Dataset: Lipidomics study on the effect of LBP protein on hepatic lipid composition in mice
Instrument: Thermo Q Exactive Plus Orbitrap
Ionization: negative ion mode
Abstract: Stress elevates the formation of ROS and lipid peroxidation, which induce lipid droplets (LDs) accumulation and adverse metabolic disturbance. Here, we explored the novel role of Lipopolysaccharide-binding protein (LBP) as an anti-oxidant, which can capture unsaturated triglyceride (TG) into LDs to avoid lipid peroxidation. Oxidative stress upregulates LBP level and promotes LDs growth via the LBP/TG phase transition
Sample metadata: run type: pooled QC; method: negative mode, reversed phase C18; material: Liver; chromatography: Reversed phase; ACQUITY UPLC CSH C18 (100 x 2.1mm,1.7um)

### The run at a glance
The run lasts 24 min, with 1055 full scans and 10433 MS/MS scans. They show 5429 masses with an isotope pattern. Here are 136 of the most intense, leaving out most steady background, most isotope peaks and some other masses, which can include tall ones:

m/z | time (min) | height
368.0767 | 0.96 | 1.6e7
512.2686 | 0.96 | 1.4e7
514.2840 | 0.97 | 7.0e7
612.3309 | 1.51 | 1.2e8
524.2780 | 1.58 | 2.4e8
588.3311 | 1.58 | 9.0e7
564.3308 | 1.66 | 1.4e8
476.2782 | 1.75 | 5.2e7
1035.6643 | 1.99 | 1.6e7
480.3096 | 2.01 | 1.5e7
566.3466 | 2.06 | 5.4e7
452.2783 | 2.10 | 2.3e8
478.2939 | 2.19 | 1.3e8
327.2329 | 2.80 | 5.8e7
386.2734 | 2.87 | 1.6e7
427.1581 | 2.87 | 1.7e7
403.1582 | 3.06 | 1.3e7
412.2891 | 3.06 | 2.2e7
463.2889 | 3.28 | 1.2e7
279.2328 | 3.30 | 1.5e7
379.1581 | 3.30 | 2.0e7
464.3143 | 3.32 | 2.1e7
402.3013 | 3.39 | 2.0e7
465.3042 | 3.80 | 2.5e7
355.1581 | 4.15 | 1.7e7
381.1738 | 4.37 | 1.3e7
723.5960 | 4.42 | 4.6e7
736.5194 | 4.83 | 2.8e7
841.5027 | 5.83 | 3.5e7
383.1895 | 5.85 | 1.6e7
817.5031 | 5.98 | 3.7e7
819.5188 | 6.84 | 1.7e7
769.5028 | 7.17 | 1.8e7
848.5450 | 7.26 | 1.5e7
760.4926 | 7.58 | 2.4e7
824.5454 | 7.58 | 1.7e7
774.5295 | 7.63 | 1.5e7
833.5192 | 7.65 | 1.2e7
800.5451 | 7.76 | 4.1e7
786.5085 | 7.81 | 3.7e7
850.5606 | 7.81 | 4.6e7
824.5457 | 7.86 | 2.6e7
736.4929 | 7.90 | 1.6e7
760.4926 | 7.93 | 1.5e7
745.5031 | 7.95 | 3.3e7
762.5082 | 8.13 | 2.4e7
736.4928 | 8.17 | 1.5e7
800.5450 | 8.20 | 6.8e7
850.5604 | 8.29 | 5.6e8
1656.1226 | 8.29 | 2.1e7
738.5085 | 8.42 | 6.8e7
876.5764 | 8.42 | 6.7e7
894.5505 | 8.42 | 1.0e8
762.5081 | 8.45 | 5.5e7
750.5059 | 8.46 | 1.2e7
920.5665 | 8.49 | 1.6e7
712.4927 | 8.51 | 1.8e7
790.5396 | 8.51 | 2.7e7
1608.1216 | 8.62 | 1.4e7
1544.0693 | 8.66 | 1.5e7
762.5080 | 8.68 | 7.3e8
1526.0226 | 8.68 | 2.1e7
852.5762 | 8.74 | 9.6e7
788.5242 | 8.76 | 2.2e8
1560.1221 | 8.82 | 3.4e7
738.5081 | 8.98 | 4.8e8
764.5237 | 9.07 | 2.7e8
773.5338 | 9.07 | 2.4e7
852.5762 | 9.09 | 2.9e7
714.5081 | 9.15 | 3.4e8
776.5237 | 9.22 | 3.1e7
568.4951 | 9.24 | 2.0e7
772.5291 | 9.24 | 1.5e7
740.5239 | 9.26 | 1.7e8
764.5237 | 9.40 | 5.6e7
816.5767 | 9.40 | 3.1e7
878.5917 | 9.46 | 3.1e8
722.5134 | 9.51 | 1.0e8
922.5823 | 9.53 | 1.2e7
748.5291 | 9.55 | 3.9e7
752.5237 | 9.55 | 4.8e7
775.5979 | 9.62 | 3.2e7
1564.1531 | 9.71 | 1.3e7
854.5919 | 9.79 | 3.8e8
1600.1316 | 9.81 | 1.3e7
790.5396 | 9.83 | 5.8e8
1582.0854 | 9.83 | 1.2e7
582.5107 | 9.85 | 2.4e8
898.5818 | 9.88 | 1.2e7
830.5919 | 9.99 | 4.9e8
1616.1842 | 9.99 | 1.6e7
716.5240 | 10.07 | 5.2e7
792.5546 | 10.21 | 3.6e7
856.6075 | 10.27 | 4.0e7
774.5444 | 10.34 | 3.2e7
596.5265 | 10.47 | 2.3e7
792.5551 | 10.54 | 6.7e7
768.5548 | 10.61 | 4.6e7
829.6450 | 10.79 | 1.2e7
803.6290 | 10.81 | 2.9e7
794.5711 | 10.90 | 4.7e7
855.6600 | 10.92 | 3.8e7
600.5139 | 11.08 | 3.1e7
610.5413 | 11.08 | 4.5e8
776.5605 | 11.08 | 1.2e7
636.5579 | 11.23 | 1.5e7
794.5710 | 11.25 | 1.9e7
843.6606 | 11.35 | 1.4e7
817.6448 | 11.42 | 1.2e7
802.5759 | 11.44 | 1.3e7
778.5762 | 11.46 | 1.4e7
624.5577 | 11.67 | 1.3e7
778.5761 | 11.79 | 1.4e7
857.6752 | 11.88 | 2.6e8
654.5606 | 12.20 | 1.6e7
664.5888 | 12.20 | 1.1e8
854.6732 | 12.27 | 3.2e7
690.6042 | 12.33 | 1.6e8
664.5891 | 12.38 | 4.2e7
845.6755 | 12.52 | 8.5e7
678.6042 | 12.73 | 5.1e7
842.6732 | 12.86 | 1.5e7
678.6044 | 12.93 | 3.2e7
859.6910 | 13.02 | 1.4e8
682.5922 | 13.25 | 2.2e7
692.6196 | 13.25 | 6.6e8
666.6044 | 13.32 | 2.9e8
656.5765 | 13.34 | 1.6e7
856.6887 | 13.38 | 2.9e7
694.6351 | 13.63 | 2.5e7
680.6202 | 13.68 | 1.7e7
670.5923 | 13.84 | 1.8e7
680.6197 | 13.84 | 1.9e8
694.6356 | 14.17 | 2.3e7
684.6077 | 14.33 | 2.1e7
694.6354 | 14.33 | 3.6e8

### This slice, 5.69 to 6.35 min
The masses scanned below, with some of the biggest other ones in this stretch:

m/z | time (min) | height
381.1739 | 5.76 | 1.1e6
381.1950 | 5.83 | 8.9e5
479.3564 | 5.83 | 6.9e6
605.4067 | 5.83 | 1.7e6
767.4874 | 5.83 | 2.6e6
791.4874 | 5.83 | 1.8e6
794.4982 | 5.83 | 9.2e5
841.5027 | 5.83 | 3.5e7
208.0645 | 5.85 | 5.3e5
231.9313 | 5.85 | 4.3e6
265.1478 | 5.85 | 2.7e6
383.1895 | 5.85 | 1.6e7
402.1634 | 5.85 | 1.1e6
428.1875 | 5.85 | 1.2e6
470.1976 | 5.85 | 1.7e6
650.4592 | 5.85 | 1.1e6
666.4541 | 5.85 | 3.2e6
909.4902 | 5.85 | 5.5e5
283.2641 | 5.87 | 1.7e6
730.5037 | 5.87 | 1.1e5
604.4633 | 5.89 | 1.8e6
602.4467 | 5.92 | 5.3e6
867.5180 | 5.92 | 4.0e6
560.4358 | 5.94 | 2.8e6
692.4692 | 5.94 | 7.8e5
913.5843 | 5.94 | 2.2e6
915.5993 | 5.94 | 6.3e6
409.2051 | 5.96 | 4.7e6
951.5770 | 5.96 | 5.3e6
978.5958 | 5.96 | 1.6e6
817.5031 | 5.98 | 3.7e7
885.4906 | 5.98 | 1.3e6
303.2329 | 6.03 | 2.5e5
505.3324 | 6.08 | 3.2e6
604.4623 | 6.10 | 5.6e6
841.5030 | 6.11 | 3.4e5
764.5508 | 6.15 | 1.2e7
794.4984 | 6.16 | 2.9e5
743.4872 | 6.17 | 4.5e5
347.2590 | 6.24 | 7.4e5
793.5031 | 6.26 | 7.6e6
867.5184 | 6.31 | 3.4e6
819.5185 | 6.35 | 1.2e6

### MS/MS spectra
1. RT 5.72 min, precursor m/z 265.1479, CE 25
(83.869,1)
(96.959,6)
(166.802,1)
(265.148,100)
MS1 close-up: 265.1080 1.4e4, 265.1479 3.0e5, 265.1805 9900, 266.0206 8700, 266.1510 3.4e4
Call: Best ion formula, uncertain: C12H25O4S-.

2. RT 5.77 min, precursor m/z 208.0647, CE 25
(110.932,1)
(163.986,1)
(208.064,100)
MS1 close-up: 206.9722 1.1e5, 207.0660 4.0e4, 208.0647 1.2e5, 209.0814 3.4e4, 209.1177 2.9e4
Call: Best ion formula, uncertain: C7H14NO4S-. A better scan would help confirm this.

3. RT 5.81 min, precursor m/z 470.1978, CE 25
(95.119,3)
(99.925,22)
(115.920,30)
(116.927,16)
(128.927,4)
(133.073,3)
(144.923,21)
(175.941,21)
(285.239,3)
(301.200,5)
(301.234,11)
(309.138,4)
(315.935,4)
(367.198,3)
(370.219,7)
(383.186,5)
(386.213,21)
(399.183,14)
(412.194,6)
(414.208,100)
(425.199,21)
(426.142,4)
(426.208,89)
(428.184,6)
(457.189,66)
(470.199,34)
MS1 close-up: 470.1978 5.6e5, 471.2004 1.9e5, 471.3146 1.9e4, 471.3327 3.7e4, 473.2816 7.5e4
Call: Best ion formula, uncertain: C29H28NO5-. (p = 0.69).
Peaks:
  470.199: C29H28NO5- (precursor)
  457.189: C28H27NO5-•
  426.208: C28H28NO3- loss of CO2
  425.199: C28H27NO3-•
  414.208: C27H28NO3- loss of C2O2
  399.183: C26H25NO3-•
  386.213: C26H28NO2- loss of C3O3

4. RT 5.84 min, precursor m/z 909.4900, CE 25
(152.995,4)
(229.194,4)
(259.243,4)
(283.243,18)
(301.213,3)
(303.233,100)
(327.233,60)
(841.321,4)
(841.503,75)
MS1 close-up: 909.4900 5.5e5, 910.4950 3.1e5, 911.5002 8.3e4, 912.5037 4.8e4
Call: Best ion formula, uncertain: C49H75NaO12P-.
Peaks:
  841.503: C48H74O10P- loss of CHNaO2
  327.233: C22H31O2-
  303.233: C20H31O2-
  283.243: C21H31-

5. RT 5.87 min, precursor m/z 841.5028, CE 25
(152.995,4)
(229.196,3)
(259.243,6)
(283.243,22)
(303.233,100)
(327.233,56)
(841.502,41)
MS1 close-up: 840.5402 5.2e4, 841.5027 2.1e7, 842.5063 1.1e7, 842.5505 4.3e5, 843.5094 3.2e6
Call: Level 3: PG 20:4_22:6 | C48H75O10P | [M-H]-.
Peaks:
  841.502: C48H74O10P- (precursor)
  327.233: C22H31O2-
  303.233: C20H31O2-
  283.243: C21H31-
  259.243: C19H31-
  152.995: C3H6O5P-

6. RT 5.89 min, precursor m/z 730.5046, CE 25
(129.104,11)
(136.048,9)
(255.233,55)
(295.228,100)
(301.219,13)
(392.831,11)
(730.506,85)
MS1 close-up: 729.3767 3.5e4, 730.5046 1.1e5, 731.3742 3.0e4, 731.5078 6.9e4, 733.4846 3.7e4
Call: Likely the lipid PE 34:2;O (C39H74NO9P, [M-H]-). A better scan would help confirm this. (p = 0.72).
Peaks:
  730.506: C39H73NO9P- (precursor)
  295.228: C18H31O3-
  255.233: C16H31O2-

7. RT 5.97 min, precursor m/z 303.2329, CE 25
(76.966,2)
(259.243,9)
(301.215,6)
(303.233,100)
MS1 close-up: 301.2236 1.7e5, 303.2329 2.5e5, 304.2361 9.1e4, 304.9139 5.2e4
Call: Ion formula C20H31O2-; adduct and structure open. May be an in-source fragment. (p = 0.97).
Peaks:
  303.233: C20H31O2- (precursor)
  259.243: C19H31- loss of CO2

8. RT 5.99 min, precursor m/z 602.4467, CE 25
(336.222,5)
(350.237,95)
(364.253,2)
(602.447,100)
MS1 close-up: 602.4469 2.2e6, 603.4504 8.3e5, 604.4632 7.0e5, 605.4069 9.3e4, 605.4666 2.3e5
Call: Ion C33H64NO6S-, likely [M-H]- of C33H65NO6S; structure open. (p = 0.93). Likely class: Fatty Acyls.
Peaks:
  602.447: C33H64NO6S- (precursor)
  350.237: C17H36NO4S-
  336.222: C16H34NO4S-

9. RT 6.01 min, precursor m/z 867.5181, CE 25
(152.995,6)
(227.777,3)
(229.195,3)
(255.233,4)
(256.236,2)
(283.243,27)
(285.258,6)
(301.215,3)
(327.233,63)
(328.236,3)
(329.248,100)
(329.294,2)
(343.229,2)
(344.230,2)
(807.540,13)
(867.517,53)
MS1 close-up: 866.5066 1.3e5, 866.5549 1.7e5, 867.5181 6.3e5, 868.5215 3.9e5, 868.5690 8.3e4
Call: Fragments are those of a phosphatidylglycerol (or its isomer BMP). Mass fits PG 22:5_22:6, C50H77O10P, as [M-H]-.
Peaks:
  867.517: C50H76O10P- (precursor)
  329.248: C22H33O2-
  327.233: C22H31O2-
  285.258: C21H33-
  283.243: C21H31-
  255.233: C16H31O2-

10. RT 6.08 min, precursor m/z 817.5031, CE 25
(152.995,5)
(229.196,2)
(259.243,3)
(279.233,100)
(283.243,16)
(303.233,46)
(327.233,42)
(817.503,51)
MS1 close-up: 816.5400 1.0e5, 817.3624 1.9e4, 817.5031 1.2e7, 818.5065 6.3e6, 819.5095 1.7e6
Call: phosphatidylglycerol (or its isomer BMP); PG 40:8; C46H75O10P; [M-H]-. Sum composition; the individual chains are not resolved.
Peaks:
  817.503: C46H74O10P- (precursor)
  327.233: C22H31O2-
  303.233: C20H31O2-
  283.243: C21H31-
  279.233: C18H31O2-
  152.995: C3H6O5P-

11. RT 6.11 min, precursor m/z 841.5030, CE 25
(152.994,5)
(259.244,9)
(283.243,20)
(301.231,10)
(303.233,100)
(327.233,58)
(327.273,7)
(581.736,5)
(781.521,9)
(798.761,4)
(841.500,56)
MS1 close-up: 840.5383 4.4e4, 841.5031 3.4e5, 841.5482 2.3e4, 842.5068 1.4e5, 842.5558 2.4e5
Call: PG 20:4_22:6, C48H75O10P, [M-H]-; phosphatidylglycerol (or its isomer BMP) by its class-specific fragments. Double-bond positions are not determined.
Peaks:
  841.500: C48H74O10P- (precursor)
  327.233: C22H31O2-
  303.233: C20H31O2-
  283.243: C21H31-

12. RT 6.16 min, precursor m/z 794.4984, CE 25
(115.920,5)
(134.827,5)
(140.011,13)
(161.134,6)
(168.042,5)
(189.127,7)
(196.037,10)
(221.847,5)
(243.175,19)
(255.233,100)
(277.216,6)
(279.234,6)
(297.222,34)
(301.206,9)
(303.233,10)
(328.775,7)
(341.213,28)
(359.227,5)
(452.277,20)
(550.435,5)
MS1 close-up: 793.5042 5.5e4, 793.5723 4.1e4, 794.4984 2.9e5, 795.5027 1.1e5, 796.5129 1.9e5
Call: [M-H]- of PE 38:6;O2, C43H74NO10P. (p = 0.92).
Peaks:
  452.277: C21H43NO7P-
  303.233: C20H31O2-
  297.222: C21H29O-
  277.216: C18H29O2-
  255.233: C16H31O2-
  243.175: C17H23O-
  196.037: C9H8O5-•
  189.127: C13H17O-
  161.134: C12H17-
  140.011: C6H4O4-•

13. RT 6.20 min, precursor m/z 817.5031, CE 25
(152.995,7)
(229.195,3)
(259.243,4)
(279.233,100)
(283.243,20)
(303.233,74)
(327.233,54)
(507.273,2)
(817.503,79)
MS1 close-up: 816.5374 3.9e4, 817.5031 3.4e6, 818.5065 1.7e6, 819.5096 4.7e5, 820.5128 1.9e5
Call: [M-H]- of PG 40:8, C46H75O10P (rule-based lipid annotation).
Peaks:
  817.503: C46H74O10P- (precursor)
  327.233: C22H31O2-
  303.233: C20H31O2-
  283.243: C21H31-
  279.233: C18H31O2-
  259.243: C19H31-
  152.995: C3H6O5P-

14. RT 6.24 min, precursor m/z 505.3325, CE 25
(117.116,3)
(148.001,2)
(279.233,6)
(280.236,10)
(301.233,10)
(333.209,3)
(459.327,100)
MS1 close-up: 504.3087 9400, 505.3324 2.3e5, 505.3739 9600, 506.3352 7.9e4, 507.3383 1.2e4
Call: Ion formula C33H45O4-; adduct and structure open. (p = 0.98).
Peaks:
  459.327: C32H43O2- loss of CH2O2
  279.233: C18H31O2-

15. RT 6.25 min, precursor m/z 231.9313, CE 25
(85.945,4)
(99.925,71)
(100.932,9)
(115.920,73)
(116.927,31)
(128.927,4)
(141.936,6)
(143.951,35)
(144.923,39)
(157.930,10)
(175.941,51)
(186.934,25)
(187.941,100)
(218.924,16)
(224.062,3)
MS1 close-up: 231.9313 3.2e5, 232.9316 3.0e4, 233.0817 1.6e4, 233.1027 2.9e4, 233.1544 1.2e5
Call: Likely inorganic or metal-containing ion. (p = 0.80)

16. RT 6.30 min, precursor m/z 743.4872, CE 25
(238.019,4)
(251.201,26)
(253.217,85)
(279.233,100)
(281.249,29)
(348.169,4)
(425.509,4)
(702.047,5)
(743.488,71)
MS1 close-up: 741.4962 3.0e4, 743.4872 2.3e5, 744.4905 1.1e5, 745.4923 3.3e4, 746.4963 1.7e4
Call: Ion C40H72O10P-, likely [M-H]- of C40H73O10P; structure open. (p = 1.00). Likely class: Glycerophospholipids.
Peaks:
  743.488: C40H72O10P- (precursor)
  281.249: C18H33O2-
  279.233: C18H31O2-
  253.217: C16H29O2-
  251.201: C16H27O2-

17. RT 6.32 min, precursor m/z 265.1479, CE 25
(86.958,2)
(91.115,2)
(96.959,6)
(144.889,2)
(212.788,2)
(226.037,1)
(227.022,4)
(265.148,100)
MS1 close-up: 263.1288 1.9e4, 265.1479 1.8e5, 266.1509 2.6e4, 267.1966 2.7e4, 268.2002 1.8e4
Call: Ion formula C12H25O4S-; adduct and structure open. A better scan would help confirm this.

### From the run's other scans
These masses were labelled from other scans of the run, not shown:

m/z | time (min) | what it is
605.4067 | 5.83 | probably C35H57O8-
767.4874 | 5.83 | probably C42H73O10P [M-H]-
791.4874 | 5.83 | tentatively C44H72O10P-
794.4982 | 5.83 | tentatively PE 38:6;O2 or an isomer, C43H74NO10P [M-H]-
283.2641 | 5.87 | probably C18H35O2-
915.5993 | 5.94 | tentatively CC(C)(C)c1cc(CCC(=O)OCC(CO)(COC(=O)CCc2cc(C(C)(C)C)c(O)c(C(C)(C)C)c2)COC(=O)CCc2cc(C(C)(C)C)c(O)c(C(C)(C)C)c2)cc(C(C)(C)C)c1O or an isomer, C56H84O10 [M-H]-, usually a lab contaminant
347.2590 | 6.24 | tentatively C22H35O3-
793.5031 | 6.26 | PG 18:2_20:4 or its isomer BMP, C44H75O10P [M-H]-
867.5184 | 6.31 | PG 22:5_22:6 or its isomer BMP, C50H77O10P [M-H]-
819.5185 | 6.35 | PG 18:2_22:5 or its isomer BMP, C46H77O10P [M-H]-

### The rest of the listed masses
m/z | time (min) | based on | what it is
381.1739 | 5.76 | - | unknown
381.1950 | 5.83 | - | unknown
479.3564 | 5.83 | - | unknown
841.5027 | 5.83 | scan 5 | PG 20:4_22:6 or its isomer BMP, C48H75O10P [M-H]-
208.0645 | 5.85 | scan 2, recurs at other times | tentatively C7H14NO4S- (perhaps background, or a peak's tail)
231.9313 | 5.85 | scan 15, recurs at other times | probably an inorganic or metal-containing ion (perhaps background, or a peak's tail)
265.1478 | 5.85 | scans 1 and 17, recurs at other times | tentatively C12H25O4S- (perhaps background, or a peak's tail)
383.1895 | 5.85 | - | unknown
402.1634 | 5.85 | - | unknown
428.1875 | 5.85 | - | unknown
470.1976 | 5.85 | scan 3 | tentatively C29H28NO5-
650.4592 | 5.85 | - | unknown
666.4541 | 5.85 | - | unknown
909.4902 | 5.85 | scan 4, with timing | probably [M-H+HCOONa]- of the molecule that gives 841.5027 (PG 20:4_22:6 or its isomer BMP)
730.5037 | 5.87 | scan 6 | likely PE 34:2;O, C39H74NO9P [M-H]-
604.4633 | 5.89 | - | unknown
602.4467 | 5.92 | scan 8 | probably C33H65NO6S [M-H]-
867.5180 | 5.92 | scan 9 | PG 22:5_22:6 or its isomer BMP, C50H77O10P [M-H]-
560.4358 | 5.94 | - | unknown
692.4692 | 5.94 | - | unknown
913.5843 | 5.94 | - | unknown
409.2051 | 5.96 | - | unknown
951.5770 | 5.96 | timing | probably [M+Cl]- of the molecule that gives 915.5993 (C56H84O10), usually a lab contaminant
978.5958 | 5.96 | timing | probably [M+NO3]- of the molecule that gives 915.5993 (C56H84O10), usually a lab contaminant
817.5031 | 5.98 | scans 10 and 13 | PG 40:8 or its isomer BMP, C46H75O10P [M-H]-
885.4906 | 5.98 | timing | probably [M-H+HCOONa]- of the molecule that gives 817.5031 (PG 40:8 or its isomer BMP)
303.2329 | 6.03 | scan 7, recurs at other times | C20H31O2- (perhaps background, or a peak's tail)
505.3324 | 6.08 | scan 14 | C33H45O4-
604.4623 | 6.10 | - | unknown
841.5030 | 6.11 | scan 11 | PG 20:4_22:6 or its isomer BMP, C48H75O10P [M-H]-
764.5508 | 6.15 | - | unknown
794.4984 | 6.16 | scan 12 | PE 38:6;O2, C43H74NO10P [M-H]-
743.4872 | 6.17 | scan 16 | probably C40H73O10P [M-H]-

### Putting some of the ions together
- At 5.83 min, 2 masses probably come from one molecule, PG 20:4_22:6 or its isomer BMP (C48H75O10P): 841.5027 [M-H]- and 909.4902 [M-H+HCOONa]-.
- At 5.94 min, 3 masses probably come from one molecule, tentatively CC(C)(C)c1cc(CCC(=O)OCC(CO)(COC(=O)CCc2cc(C(C)(C)C)c(O)c(C(C)(C)C)c2)COC(=O)CCc2cc(C(C)(C)C)c(O)c(C(C)(C)C)c2)cc(C(C)(C)C)c1O or an isomer (C56H84O10), usually a lab contaminant: 915.5993 [M-H]-, 951.5770 [M+Cl]- and 978.5958 [M+NO3]-.
- At 5.98 min, 2 masses probably come from one molecule, PG 40:8 or its isomer BMP (C46H75O10P): 817.5031 [M-H]- and 885.4906 [M-H+HCOONa]-.